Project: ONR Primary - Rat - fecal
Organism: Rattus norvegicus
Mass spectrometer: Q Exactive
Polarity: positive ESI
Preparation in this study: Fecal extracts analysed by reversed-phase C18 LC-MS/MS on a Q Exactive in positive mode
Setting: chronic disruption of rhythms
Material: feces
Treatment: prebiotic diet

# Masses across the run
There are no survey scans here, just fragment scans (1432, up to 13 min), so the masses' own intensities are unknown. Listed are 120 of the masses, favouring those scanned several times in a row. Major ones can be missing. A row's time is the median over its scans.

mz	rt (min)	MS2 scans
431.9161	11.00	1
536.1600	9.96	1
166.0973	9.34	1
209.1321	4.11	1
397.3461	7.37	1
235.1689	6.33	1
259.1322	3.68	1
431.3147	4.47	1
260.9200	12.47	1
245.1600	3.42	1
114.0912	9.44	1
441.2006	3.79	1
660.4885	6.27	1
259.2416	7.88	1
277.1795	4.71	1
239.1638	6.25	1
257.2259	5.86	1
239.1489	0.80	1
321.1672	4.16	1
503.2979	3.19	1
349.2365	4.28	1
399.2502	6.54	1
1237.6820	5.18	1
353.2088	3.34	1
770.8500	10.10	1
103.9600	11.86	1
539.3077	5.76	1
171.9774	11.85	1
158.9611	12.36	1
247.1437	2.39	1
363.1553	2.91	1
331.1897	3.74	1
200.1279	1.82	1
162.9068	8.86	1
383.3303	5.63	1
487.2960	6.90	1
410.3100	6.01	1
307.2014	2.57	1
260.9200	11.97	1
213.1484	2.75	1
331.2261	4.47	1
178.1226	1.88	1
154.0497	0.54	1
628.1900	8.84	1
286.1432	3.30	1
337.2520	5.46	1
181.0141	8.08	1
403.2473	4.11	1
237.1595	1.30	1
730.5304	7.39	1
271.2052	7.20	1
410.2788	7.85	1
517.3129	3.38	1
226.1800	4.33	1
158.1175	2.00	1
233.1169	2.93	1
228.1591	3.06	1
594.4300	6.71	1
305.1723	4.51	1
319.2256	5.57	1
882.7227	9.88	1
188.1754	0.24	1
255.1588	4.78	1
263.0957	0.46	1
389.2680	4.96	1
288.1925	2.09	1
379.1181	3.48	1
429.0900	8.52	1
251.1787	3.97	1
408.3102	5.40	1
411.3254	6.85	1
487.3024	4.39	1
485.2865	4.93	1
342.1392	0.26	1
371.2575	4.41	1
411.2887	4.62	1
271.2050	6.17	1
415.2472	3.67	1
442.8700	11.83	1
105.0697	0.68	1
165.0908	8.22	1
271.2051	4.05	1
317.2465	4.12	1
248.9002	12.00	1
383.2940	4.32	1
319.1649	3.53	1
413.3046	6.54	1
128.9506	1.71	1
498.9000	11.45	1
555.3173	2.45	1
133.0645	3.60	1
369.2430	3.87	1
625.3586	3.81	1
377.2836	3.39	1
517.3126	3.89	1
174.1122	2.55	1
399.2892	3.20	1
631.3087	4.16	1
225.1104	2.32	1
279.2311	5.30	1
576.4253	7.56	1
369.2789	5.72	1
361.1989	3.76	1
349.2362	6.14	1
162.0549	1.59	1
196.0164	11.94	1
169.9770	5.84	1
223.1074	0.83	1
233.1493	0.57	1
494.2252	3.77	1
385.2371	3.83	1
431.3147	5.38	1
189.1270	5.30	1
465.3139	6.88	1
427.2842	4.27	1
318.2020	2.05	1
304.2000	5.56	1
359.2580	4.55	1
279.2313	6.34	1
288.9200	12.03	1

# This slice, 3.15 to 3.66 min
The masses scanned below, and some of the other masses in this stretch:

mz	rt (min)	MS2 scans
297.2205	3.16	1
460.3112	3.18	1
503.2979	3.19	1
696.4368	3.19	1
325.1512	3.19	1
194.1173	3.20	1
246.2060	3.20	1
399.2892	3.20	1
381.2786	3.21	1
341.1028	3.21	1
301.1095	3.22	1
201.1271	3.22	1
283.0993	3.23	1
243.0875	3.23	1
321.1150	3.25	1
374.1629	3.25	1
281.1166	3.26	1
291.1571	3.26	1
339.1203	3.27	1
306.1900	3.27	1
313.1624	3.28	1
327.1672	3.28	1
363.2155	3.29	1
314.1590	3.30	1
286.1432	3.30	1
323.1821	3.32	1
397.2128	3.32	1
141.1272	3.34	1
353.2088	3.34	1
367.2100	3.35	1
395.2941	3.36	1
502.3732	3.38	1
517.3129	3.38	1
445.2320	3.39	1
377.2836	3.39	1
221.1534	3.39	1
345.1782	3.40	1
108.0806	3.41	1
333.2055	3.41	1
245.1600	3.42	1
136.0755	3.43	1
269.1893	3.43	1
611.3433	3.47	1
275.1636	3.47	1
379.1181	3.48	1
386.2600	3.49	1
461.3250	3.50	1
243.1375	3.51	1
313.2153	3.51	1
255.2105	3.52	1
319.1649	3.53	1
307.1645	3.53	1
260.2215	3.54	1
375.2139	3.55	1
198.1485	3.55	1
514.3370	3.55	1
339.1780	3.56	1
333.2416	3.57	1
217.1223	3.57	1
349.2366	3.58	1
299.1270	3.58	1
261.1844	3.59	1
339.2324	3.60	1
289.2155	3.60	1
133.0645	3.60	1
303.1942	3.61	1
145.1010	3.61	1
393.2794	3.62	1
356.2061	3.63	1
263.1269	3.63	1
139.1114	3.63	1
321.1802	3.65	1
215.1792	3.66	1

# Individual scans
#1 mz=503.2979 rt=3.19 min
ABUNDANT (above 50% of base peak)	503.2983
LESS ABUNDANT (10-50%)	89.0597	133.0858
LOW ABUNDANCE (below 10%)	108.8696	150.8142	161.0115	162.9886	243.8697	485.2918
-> C27H44NaO7+; most likely C27H44O7 as [M+Na]+. No structure assigned. A better scan would help confirm this.
Ranked candidates for C27H44O7 [M+Na]+: Ecdysterone, CC(C)(O)CCC(O)C(C)(O)C1CCC2(O)C3=CC(=O)C4CC(O)C(O)CC4(C)C3CCC12C (8%) | 25S-Inokosterone, CC(CO)CCC(O)C(C)(O)C1CCC2(O)C3=CC(=O)C4CC(O)C(O)CC4(C)C3CCC12C (7%) | CC(C(O)CCC(C)(C)O)C1CCC2(O)C3=CC(=O)C4(O)CC(O)C(O)CC4(C)C3CCC12C (6%) | Ajugasterone C, CC(C)CCC(O)C(C)(O)C1CCC2(O)C3=CC(=O)C4CC(O)C(O)CC4(C)C3C(O)CC12C (5%) | CC(CCCC(C)(O)C(O)O)C1CCC2(O)C3=CC(=O)C4CC(O)C(O)CC4(C)C3CCC12C (3%) | none of these (71%)

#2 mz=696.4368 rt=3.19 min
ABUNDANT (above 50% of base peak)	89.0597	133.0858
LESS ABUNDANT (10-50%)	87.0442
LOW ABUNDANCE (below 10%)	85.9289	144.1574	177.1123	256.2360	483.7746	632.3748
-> [M+NH4]+ of C30H62O16, probably HO-PEG15-OH, OCCOCCOCCOCCOCCOCCOCCOCCOCCOCCOCCOCCOCCOCCOCCO. Likely class: Organooxygen compounds.
Ranked candidates for C30H62O16 [M+NH4]+: HO-PEG15-OH, OCCOCCOCCOCCOCCOCCOCCOCCOCCOCCOCCOCCOCCOCCOCCO (88%) | none of these (12%)
Peak formulas, by exact mass: 87.0442 C4H7O2+ | 89.0597 C4H9O2+ | 133.0858 C6H13O3+ | 177.1123 C8H17O4+

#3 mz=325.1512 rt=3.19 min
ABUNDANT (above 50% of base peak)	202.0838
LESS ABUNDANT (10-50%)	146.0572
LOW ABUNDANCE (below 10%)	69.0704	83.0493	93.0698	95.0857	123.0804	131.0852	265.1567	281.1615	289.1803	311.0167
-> C17H22N2NaO3+; most likely C17H22N2O3 as [M+Na]+. No structure assigned.
Peak formulas, by exact mass: 146.0572 C7H9NNaO+ | 202.0838 C10H13NNaO2+

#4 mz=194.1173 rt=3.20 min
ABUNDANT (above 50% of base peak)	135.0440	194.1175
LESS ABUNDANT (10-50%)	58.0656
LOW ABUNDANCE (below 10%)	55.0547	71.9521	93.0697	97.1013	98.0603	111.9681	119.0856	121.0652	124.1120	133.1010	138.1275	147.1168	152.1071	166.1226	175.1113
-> Tentatively (4-carboxyphenyl)methyl-trimethylazanium, C[N+](C)(C)Cc1ccc(C(=O)O)cc1 or a related isomer (C11H16NO2, [M]+).
Ranked candidates for C11H16NO2 [M]+: (4-carboxyphenyl)methyl-trimethylazanium, C[N+](C)(C)Cc1ccc(C(=O)O)cc1 (44%) | (3-carboxyphenyl)methyl-trimethylazanium, C[N+](C)(C)Cc1cccc(C(=O)O)c1 (6%) | none of these (50%)
Peak formulas, by exact mass: 58.0656 C3H8N+ | 93.0697 C7H9+ | 97.1013 C7H13+ loss of C4H3NO2 | 98.0603 C5H8NO+ loss of C6H8O | 124.1120 C8H14N+ loss of C3H2O2 | 133.1010 C10H13+ loss of CH3NO2 | 135.0440 C8H7O2+ loss of C3H9N | 138.1275 C9H16N+ loss of C2O2 | 152.1071 C9H14NO+ loss of C2H2O | 166.1226 C10H16NO+ loss of CO | 194.1175 C11H16NO2+ (precursor)

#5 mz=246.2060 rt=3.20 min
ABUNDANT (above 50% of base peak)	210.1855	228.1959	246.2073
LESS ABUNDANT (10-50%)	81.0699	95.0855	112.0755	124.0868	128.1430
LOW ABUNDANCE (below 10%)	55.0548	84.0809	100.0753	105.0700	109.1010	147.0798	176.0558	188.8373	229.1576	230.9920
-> C13H28NO3+; most likely C13H27NO3 as [M+H]+. No structure assigned.
Peak formulas, by exact mass: 55.0548 C4H7+ | 81.0699 C6H9+ | 84.0809 C5H10N+ | 95.0855 C7H11+ | 100.0753 C5H10NO+ | 105.0700 C8H9+ | 109.1010 C8H13+ | 112.0755 C6H10NO+ | 128.1430 C8H18N+ | 210.1855 C13H24NO+ loss of 2 H2O | 228.1959 C13H26NO2+ loss of H2O | 246.2073 C13H28NO3+ (precursor)

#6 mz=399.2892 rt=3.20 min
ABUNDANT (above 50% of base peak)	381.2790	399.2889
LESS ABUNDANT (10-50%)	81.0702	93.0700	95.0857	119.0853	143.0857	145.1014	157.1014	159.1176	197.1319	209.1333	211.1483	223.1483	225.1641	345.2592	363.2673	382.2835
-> Ion formula C26H39O3+; adduct and structure open. Likely class: Steroids and steroid derivatives.
Peak formulas, by exact mass: 81.0702 C6H9+ | 93.0700 C7H9+ | 95.0857 C7H11+ | 119.0853 C9H11+ | 143.0857 C11H11+ | 145.1014 C11H13+ | 157.1014 C12H13+ | 159.1176 C12H15+ | 197.1319 C15H17+ | 209.1333 C16H17+ | 211.1483 C16H19+ | 223.1483 C17H19+ | 225.1641 C17H21+ | 363.2673 C26H35O+ loss of 2 H2O | 381.2790 C26H37O2+ loss of H2O | 399.2889 C26H39O3+ (precursor)

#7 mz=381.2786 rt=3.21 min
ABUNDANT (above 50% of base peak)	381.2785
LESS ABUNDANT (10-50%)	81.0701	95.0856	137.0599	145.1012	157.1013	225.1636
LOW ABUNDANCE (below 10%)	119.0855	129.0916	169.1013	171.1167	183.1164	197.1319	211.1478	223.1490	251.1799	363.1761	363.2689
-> Best ion formula, uncertain: C26H37O2+.
Peak formulas, by exact mass: 81.0701 C6H9+ | 95.0856 C7H11+ | 119.0855 C9H11+ | 129.0916 C7H13O2+ | 137.0599 C8H9O2+ | 145.1012 C11H13+ | 157.1013 C12H13+ | 169.1013 C13H13+ | 171.1167 C13H15+ | 183.1164 C14H15+ | 197.1319 C15H17+ | 211.1478 C16H19+ | 223.1490 C17H19+ | 225.1636 C17H21+ | 251.1799 C19H23+ | 363.2689 C26H35O+ loss of H2O | 381.2785 C26H37O2+ (precursor)

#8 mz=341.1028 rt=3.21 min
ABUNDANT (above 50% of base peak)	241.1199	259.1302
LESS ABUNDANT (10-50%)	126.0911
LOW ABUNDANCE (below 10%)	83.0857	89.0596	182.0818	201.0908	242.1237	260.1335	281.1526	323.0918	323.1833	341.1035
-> Small ions: 126.0911 C7H12NO+, 83.0857 C6H11+.

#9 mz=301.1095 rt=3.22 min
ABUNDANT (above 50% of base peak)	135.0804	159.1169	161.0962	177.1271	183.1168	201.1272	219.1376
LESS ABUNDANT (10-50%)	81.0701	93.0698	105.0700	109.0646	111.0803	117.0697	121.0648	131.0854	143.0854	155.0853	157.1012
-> Best ion formula, uncertain: C14H21O5S+.
Peak formulas, by exact mass: 81.0701 C6H9+ | 93.0698 C7H9+ | 105.0700 C8H9+ | 109.0646 C7H9O+ | 111.0803 C7H11O+ | 117.0697 C9H9+ | 121.0648 C8H9O+ | 131.0854 C10H11+ | 135.0804 C9H11O+ | 143.0854 C11H11+ | 155.0853 C12H11+ | 157.1012 C12H13+ | 159.1169 C12H15+ | 161.0962 C11H13O+ | 177.1271 C12H17O+ | 201.1272 C14H17O+ | 219.1376 C14H19O2+ loss of H2O3S

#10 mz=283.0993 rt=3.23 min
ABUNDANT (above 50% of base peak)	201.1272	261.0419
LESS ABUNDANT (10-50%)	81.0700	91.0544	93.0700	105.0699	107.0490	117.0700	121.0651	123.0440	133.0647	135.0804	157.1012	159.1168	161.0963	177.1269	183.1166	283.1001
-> Best ion formula, uncertain: C14H19O4S+.
Peak formulas, by exact mass: 81.0700 C6H9+ | 91.0544 C7H7+ | 93.0700 C7H9+ | 105.0699 C8H9+ | 107.0490 C7H7O+ | 117.0700 C9H9+ | 121.0651 C8H9O+ | 123.0440 C7H7O2+ | 133.0647 C9H9O+ | 135.0804 C9H11O+ | 157.1012 C12H13+ | 159.1168 C12H15+ | 161.0963 C11H13O+ | 177.1269 C12H17O+ | 183.1166 C14H15+ | 201.1272 C14H17O+ loss of H2O3S | 283.1001 C14H19O4S+ (precursor)

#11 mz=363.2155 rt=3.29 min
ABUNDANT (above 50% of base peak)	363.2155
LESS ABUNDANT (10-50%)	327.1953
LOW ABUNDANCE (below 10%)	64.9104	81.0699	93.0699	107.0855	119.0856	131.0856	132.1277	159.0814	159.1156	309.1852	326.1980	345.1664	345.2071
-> C21H31O5+; most likely C21H30O5 as [M+H]+. No structure assigned.
Ranked candidates for C21H30O5 [M+H]+: Poststerone, CC(=O)C1CCC2(O)C3=CC(=O)C4CC(O)C(O)CC4(C)C3CCC12C (34%) | none of these (66%)
Peak formulas, by exact mass: 81.0699 C6H9+ | 93.0699 C7H9+ | 107.0855 C8H11+ | 119.0856 C9H11+ | 131.0856 C10H11+ | 309.1852 C21H25O2+ loss of 3 H2O | 327.1953 C21H27O3+ loss of 2 H2O | 345.2071 C21H29O4+ loss of H2O | 363.2155 C21H31O5+ (precursor)

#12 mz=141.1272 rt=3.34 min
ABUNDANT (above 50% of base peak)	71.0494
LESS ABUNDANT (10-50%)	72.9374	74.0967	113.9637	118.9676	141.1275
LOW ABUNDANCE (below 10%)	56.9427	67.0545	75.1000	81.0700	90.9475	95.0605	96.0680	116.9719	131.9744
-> C9H17O+; most likely C9H16O as [M+H]+. No structure assigned. Likely class: Organooxygen compounds.
Ranked candidates for C9H16O [M+H]+: 3-nonen-2-one, CCCCCC=CC(C)=O (47%) | nona-1,3-dien-1-ol, CCCCCC=CC=CO (9%) | 6-methylocta-1,3-dien-1-ol, CCC(C)CC=CC=CO (7%) | 6-methyloct-3-en-2-one, CCC(C)CC=CC(C)=O (3%) | none of these (34%)
Peak formulas, by exact mass: 71.0494 C4H7O+ loss of C5H10 | 141.1275 C9H17O+ (precursor)

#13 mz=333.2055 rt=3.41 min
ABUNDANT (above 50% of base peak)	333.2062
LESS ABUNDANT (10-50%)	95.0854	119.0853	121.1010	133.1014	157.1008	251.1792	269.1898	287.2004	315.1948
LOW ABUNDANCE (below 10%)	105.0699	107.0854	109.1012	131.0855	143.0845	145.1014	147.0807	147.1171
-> C20H29O4+; most likely C20H28O4 as [M+H]+. No structure assigned.
Peak formulas, by exact mass: 95.0854 C7H11+ | 105.0699 C8H9+ | 107.0854 C8H11+ | 109.1012 C8H13+ | 119.0853 C9H11+ | 121.1010 C9H13+ | 131.0855 C10H11+ | 133.1014 C10H13+ | 143.0845 C11H11+ | 145.1014 C11H13+ | 147.0807 C10H11O+ | 147.1171 C11H15+ | 157.1008 C12H13+ | 251.1792 C19H23+ | 269.1898 C19H25O+ loss of CH2O2 + H2O | 287.2004 C19H27O2+ loss of CH2O2 | 315.1948 C20H27O3+ loss of H2O | 333.2062 C20H29O4+ (precursor)

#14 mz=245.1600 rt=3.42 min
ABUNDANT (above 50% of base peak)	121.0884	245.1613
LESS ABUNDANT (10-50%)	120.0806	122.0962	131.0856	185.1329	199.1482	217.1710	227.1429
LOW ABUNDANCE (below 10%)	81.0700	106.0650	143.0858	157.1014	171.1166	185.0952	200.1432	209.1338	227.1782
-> Not annotated.

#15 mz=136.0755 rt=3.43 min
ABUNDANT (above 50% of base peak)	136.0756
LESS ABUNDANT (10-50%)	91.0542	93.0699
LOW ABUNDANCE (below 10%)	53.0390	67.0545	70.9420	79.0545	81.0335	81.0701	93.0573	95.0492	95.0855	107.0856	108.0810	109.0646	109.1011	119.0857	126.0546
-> Ion formula C8H10NO+; adduct and structure open.
Peak formulas, by exact mass: 53.0390 C4H5+ loss of C4H5NO | 67.0545 C5H7+ loss of C3H3NO | 79.0545 C6H7+ loss of C2H3NO | 81.0335 C5H5O+ loss of C3H5N | 81.0701 C6H9+ loss of C2HNO | 91.0542 C7H7+ loss of CH3NO | 93.0699 C7H9+ loss of HNCO | 95.0492 C6H7O+ loss of C2H3N | 108.0810 C7H10N+ loss of CO | 109.0646 C7H9O+ loss of HCN | 136.0756 C8H10NO+ (precursor)

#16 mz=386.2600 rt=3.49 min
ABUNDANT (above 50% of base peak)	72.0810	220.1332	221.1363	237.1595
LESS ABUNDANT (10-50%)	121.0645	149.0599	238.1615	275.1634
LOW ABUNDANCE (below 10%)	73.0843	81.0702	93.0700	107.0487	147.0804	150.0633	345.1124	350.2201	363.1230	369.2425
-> Small ions: 121.0645 C8H9O+, 93.0700 C7H9+, 81.0702 C6H9+, 72.0810 C4H10N+.

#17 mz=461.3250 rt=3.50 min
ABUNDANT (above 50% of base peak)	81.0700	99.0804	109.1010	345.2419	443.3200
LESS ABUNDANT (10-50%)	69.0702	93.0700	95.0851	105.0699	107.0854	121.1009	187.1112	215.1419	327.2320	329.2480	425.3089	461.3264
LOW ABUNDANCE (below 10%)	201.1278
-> Ion formula C28H45O5+; adduct and structure open. Likely class: Steroids and steroid derivatives.
Peak formulas, by exact mass: 69.0702 C5H9+ | 81.0700 C6H9+ | 93.0700 C7H9+ | 95.0851 C7H11+ | 99.0804 C6H11O+ | 105.0699 C8H9+ | 107.0854 C8H11+ | 109.1010 C8H13+ | 121.1009 C9H13+ | 187.1112 C13H15O+ | 201.1278 C14H17O+ | 327.2320 C22H31O2+ | 329.2480 C22H33O2+ | 345.2419 C22H33O3+ | 461.3264 C28H45O5+ (precursor)

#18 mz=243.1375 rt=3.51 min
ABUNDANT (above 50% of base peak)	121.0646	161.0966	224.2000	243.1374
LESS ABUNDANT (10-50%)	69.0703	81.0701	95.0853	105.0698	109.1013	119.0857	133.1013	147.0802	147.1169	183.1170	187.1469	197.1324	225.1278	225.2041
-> Ion formula C16H19O2+; adduct and structure open.
Peak formulas, by exact mass: 69.0703 C5H9+ | 81.0701 C6H9+ | 95.0853 C7H11+ | 105.0698 C8H9+ | 109.1013 C8H13+ | 119.0857 C9H11+ | 121.0646 C8H9O+ | 133.1013 C10H13+ | 147.0802 C10H11O+ loss of C6H8O | 147.1169 C11H15+ loss of C5H4O2 | 161.0966 C11H13O+ loss of C5H6O | 183.1170 C14H15+ loss of C2H4O2 | 197.1324 C15H17+ loss of CH2O2 | 225.1278 C16H17O+ loss of H2O | 243.1374 C16H19O2+ (precursor)

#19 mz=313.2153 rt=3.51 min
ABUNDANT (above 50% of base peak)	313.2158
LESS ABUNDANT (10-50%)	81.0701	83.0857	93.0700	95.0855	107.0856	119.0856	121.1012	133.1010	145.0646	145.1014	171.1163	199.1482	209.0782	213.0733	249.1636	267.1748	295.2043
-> Ion formula C21H29O2+; adduct and structure open.
Peak formulas, by exact mass: 81.0701 C6H9+ | 83.0857 C6H11+ | 93.0700 C7H9+ | 95.0855 C7H11+ | 107.0856 C8H11+ | 119.0856 C9H11+ | 121.1012 C9H13+ | 133.1010 C10H13+ | 145.0646 C10H9O+ | 145.1014 C11H13+ | 171.1163 C13H15+ | 199.1482 C15H19+ | 249.1636 C19H21+ | 267.1748 C19H23O+ loss of C2H6O | 295.2043 C21H27O+ loss of H2O | 313.2158 C21H29O2+ (precursor)

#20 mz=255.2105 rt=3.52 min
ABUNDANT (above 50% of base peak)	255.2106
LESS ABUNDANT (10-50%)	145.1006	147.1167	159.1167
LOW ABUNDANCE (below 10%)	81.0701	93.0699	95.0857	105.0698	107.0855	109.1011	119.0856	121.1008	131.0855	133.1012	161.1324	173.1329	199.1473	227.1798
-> Ion formula C19H27+; adduct and structure open. Likely class: Steroids and steroid derivatives.
Peak formulas, by exact mass: 81.0701 C6H9+ | 93.0699 C7H9+ | 95.0857 C7H11+ | 105.0698 C8H9+ | 107.0855 C8H11+ | 109.1011 C8H13+ | 119.0856 C9H11+ | 121.1008 C9H13+ | 131.0855 C10H11+ | 133.1012 C10H13+ | 145.1006 C11H13+ | 147.1167 C11H15+ | 159.1167 C12H15+ loss of C7H12 | 161.1324 C12H17+ loss of C7H10 | 173.1329 C13H17+ loss of C6H10 | 199.1473 C15H19+ loss of C4H8 | 227.1798 C17H23+ loss of C2H4 | 255.2106 C19H27+ (precursor)

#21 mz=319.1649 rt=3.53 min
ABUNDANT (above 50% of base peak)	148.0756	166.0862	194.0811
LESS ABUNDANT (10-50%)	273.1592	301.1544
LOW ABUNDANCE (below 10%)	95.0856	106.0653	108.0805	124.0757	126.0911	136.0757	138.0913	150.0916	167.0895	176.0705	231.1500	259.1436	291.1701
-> C17H23N2O4+; most likely C17H22N2O4 as [M+H]+. No structure assigned.
Peak formulas, by exact mass: 124.0757 C7H10NO+ | 136.0757 C8H10NO+ | 138.0913 C8H12NO+ | 148.0756 C9H10NO+ | 166.0862 C9H12NO2+ | 194.0811 C10H12NO3+ | 231.1500 C14H19N2O+ loss of C3H4O3 | 273.1592 C16H21N2O2+ loss of CH2O2 | 291.1701 C16H23N2O3+ loss of CO | 301.1544 C17H21N2O3+ loss of H2O

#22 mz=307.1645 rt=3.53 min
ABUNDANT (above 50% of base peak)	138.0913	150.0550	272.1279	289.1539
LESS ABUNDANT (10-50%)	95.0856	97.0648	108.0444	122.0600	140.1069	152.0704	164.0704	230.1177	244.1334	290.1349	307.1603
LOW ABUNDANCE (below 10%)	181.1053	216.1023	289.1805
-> Ion formula C16H23N2O4+; adduct and structure open.
Peak formulas, by exact mass: 95.0856 C7H11+ | 97.0648 C6H9O+ | 108.0444 C6H6NO+ | 122.0600 C7H8NO+ | 138.0913 C8H12NO+ | 140.1069 C8H14NO+ | 150.0550 C8H8NO2+ | 152.0704 C8H10NO2+ | 164.0704 C9H10NO2+ | 216.1023 C13H14NO2+ loss of C3H9NO2 | 230.1177 C14H16NO2+ loss of C2H7NO2 | 244.1334 C15H18NO2+ loss of CH5NO2 | 272.1279 C16H18NO3+ loss of H2O + NH3 | 289.1539 C16H21N2O3+ loss of H2O

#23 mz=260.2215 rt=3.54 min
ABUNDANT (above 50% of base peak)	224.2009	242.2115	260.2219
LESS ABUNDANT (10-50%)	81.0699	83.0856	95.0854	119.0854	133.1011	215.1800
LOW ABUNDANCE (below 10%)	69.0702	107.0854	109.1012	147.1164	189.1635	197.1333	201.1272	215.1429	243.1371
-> C14H30NO3+; most likely C14H29NO3 as [M+H]+. No structure assigned. Likely class: Fatty Acyls.
Peak formulas, by exact mass: 69.0702 C5H9+ | 81.0699 C6H9+ | 83.0856 C6H11+ | 95.0854 C7H11+ | 107.0854 C8H11+ | 109.1012 C8H13+ | 119.0854 C9H11+ | 133.1011 C10H13+ | 147.1164 C11H15+ | 189.1635 C14H21+ | 224.2009 C14H26NO+ loss of 2 H2O | 242.2115 C14H28NO2+ loss of H2O | 260.2219 C14H30NO3+ (precursor)

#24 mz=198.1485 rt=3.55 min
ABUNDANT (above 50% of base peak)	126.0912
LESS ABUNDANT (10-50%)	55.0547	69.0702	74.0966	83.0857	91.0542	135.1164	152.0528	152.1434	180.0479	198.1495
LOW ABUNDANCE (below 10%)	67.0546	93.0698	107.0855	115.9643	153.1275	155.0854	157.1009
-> Ion formula C11H20NO2+; adduct and structure open. A better scan would help confirm this.
Peak formulas, by exact mass: 55.0547 C4H7+ | 67.0546 C5H7+ | 69.0702 C5H9+ | 74.0966 C4H12N+ | 83.0857 C6H11+ | 91.0542 C7H7+ | 93.0698 C7H9+ | 107.0855 C8H11+ loss of C3H9NO2 | 126.0912 C7H12NO+ loss of C4H8O | 135.1164 C10H15+ loss of CH5NO2 | 152.1434 C10H18N+ loss of CH2O2 | 153.1275 C10H17O+ loss of CH3NO | 198.1495 C11H20NO2+ (precursor)

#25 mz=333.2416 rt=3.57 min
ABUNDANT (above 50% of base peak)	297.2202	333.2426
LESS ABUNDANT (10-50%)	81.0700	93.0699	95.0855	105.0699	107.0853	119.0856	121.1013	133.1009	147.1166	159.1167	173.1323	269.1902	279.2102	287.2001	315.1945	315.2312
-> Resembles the [M+H]+ spectrum of 17beta-hydroxy-5beta-estran-3-one (CC12CCC3C4CCC(=O)CC4CCC3C1CCC2O, m/z 277.2162); the precursor differs by +C3H4O. (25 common, 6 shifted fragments) That gives C21H32O3 ([M+H]+). Treat the relationship as a lead only.
Peak formulas, by exact mass: 81.0700 C6H9+ | 93.0699 C7H9+ | 95.0855 C7H11+ | 105.0699 C8H9+ | 107.0853 C8H11+ | 119.0856 C9H11+ | 121.1013 C9H13+ | 133.1009 C10H13+ | 147.1166 C11H15+ | 159.1167 C12H15+ | 173.1323 C13H17+ | 269.1902 C19H25O+ | 297.2202 C21H29O+ loss of 2 H2O | 315.2312 C21H31O2+ loss of H2O | 333.2426 C21H33O3+ (precursor)

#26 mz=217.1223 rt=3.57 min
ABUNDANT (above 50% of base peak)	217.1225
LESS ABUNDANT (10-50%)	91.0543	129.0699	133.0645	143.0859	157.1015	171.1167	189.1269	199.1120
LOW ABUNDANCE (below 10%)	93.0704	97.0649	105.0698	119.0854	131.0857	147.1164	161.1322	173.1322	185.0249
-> Ion formula C14H17O2+; adduct and structure open.
Peak formulas, by exact mass: 91.0543 C7H7+ | 93.0704 C7H9+ | 97.0649 C6H9O+ | 105.0698 C8H9+ | 119.0854 C9H11+ loss of C5H6O2 | 129.0699 C10H9+ loss of C4H8O2 | 131.0857 C10H11+ loss of C4H6O2 | 133.0645 C9H9O+ loss of C5H8O | 143.0859 C11H11+ loss of C3H6O2 | 147.1164 C11H15+ loss of C3H2O2 | 157.1015 C12H13+ loss of C2H4O2 | 161.1322 C12H17+ loss of C2O2 | 171.1167 C13H15+ loss of CH2O2 | 173.1322 C13H17+ loss of CO2 | 189.1269 C13H17O+ loss of CO | 199.1120 C14H15O+ loss of H2O | 217.1225 C14H17O2+ (precursor)

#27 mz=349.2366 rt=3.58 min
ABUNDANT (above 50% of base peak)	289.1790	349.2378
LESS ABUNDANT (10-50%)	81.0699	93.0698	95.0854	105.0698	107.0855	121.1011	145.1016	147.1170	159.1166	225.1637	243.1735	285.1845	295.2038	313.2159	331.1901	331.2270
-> Tentatively Alfadolone, CC12CC(=O)C3C(CCC4CC(O)CCC43C)C1CCC2C(=O)CO (C21H32O4, [M+H]+).
Ranked candidates for C21H32O4 [M+H]+: Alfadolone, CC12CC(=O)C3C(CCC4CC(O)CCC43C)C1CCC2C(=O)CO (51%) | CC(=O)C1(O)CCC2C3CCC4CC(O)CCC4(C)C3C(=O)CC21C (10%) | CC(=O)C1CCC2C3CCC4CC(O)C(O)CC4(C)C3C(=O)CC12C (8%) | CC(=O)C1(O)CCC2C3CC(=O)C4CC(O)CCC4(C)C3CCC21C (5%) | CC1(O)OC2OC3CC24C(CCC14)C1CCC2CC(O)CCC2(C)C31 (4%) | none of these (22%)
Peak formulas, by exact mass: 81.0699 C6H9+ | 93.0698 C7H9+ | 95.0854 C7H11+ | 105.0698 C8H9+ | 107.0855 C8H11+ | 121.1011 C9H13+ | 145.1016 C11H13+ | 147.1170 C11H15+ | 159.1166 C12H15+ | 243.1735 C17H23O+ | 285.1845 C19H25O2+ | 289.1790 C18H25O3+ loss of C3H8O | 313.2159 C21H29O2+ loss of 2 H2O | 331.2270 C21H31O3+ loss of H2O | 349.2378 C21H33O4+ (precursor)

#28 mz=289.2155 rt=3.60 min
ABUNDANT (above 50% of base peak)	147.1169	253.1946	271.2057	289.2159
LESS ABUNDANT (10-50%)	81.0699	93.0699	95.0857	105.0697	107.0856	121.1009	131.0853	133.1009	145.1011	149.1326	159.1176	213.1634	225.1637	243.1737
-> Level 3: C19H28O2 | [M+H]+ | Dehydroepiandrosterone or isomer | O=C1CCC2C3CC=C4CC(O)CCC4(C)C3CCC12C Alternative with the same formula: androstanedione (CC12CCC3C(CCC4CC(=O)CCC43C)C1CCC2=O).
Peak formulas, by exact mass: 81.0699 C6H9+ | 93.0699 C7H9+ | 95.0857 C7H11+ | 105.0697 C8H9+ | 107.0856 C8H11+ | 121.1009 C9H13+ | 131.0853 C10H11+ | 133.1009 C10H13+ | 145.1011 C11H13+ | 147.1169 C11H15+ | 149.1326 C11H17+ | 159.1176 C12H15+ | 213.1634 C16H21+ loss of C3H8O2 | 225.1637 C17H21+ | 253.1946 C19H25+ loss of 2 H2O | 271.2057 C19H27O+ loss of H2O | 289.2159 C19H29O2+ (precursor)

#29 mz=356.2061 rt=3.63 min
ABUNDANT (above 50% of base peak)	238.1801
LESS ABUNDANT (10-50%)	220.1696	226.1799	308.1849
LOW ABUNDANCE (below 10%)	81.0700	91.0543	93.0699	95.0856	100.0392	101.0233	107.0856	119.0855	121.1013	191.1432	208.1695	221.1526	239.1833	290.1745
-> Best ion formula, uncertain: C18H30NO6+.
Peak formulas, by exact mass: 81.0700 C6H9+ | 93.0699 C7H9+ | 95.0856 C7H11+ | 107.0856 C8H11+ | 191.1432 C13H19O+ | 208.1695 C13H22NO+ | 220.1696 C14H22NO+ | 226.1799 C13H24NO2+ | 238.1801 C14H24NO2+ | 290.1745 C17H24NO3+ | 308.1849 C17H26NO4+ loss of CH4O2

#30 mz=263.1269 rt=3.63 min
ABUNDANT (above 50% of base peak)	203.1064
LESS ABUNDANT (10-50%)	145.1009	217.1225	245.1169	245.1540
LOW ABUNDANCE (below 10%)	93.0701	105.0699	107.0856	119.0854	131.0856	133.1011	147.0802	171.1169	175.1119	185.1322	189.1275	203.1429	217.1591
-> Ion formula C15H19O4+; adduct and structure open.
Peak formulas, by exact mass: 93.0701 C7H9+ | 105.0699 C8H9+ | 119.0854 C9H11+ | 131.0856 C10H11+ | 133.1011 C10H13+ | 145.1009 C11H13+ | 171.1169 C13H15+ loss of C2H4O4 | 175.1119 C12H15O+ loss of C3H4O3 | 185.1322 C14H17+ loss of CH2O4 | 189.1275 C13H17O+ loss of C2H2O3 | 203.1064 C13H15O2+ loss of C2H4O2 | 217.1225 C14H17O2+ loss of CH2O2 | 245.1169 C15H17O3+ loss of H2O

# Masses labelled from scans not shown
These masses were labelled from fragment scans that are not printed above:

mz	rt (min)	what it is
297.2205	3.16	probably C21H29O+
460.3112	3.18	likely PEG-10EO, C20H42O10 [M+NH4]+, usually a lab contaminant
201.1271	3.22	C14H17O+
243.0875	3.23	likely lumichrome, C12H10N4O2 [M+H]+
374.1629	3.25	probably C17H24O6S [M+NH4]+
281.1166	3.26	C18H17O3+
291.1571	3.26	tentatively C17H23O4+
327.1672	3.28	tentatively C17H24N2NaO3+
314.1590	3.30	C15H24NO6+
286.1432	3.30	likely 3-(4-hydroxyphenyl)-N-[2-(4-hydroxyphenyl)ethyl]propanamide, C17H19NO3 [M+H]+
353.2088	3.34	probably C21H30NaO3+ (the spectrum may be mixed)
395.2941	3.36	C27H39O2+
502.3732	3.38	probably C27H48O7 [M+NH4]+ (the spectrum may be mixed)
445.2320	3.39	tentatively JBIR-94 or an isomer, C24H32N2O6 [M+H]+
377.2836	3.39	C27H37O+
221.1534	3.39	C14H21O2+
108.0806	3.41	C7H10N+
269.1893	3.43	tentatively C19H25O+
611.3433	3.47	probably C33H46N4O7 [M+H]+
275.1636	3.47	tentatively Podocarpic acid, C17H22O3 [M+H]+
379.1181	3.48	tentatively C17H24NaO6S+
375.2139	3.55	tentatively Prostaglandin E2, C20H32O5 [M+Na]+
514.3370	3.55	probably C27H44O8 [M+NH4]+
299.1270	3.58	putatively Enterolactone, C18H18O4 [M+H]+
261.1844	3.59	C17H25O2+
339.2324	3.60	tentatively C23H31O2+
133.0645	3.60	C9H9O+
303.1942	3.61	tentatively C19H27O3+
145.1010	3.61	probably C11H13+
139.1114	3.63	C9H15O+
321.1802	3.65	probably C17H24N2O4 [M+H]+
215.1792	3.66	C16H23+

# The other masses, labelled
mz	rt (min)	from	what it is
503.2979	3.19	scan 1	probably C27H44O7 [M+Na]+
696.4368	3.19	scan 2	likely HO-PEG15-OH, C30H62O16 [M+NH4]+, usually a lab contaminant
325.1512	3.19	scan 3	probably C17H22N2O3 [M+Na]+
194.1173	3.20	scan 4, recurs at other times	tentatively (4-carboxyphenyl)methyl-trimethylazanium or an isomer, C11H16NO2 [M]+, usually a lab contaminant (perhaps background, or a peak's tail)
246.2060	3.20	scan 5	probably C13H27NO3 [M+H]+
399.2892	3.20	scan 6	C26H39O3+
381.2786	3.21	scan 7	tentatively C26H37O2+
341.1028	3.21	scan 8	no label
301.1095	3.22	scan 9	tentatively C14H21O5S+
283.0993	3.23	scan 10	tentatively C14H19O4S+
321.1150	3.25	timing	probably [M+H-2H2O]+ of the molecule that gives 374.1629 (C17H24O6S)
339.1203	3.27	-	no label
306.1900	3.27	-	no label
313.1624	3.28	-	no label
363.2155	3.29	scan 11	probably C21H30O5 [M+H]+
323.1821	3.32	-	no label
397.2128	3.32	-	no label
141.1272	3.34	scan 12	probably C9H16O [M+H]+
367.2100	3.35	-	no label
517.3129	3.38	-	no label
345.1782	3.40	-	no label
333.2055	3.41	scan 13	probably C20H28O4 [M+H]+
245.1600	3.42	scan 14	no label
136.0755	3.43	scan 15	C8H10NO+
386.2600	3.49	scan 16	no label
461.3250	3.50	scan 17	C28H45O5+
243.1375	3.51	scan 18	C16H19O2+
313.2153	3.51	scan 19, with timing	probably [M+H-2H2O]+ of the molecule that gives 349.2366 (tentatively Alfadolone)
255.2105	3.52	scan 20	C19H27+
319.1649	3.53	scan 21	probably C17H22N2O4 [M+H]+
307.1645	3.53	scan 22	C16H23N2O4+
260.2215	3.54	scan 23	probably C14H29NO3 [M+H]+
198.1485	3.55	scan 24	probably C11H20NO2+
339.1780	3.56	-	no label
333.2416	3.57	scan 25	probably C21H32O3 [M+H]+
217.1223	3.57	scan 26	C14H17O2+
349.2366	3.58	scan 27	tentatively Alfadolone, C21H32O4 [M+H]+
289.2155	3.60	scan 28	tentatively Dehydroepiandrosterone or an isomer, C19H28O2 [M+H]+
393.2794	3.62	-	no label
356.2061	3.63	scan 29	tentatively C18H30NO6+
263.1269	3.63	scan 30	C15H19O4+

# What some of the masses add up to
- At 3.25 min, 2 masses probably come from one molecule, C17H24O6S: 374.1629 [M+NH4]+ and 321.1150 [M+H-2H2O]+.
- At 3.58 min, 2 masses probably come from one molecule, tentatively Alfadolone (C21H32O4): 349.2366 [M+H]+ and 313.2153 [M+H-2H2O]+.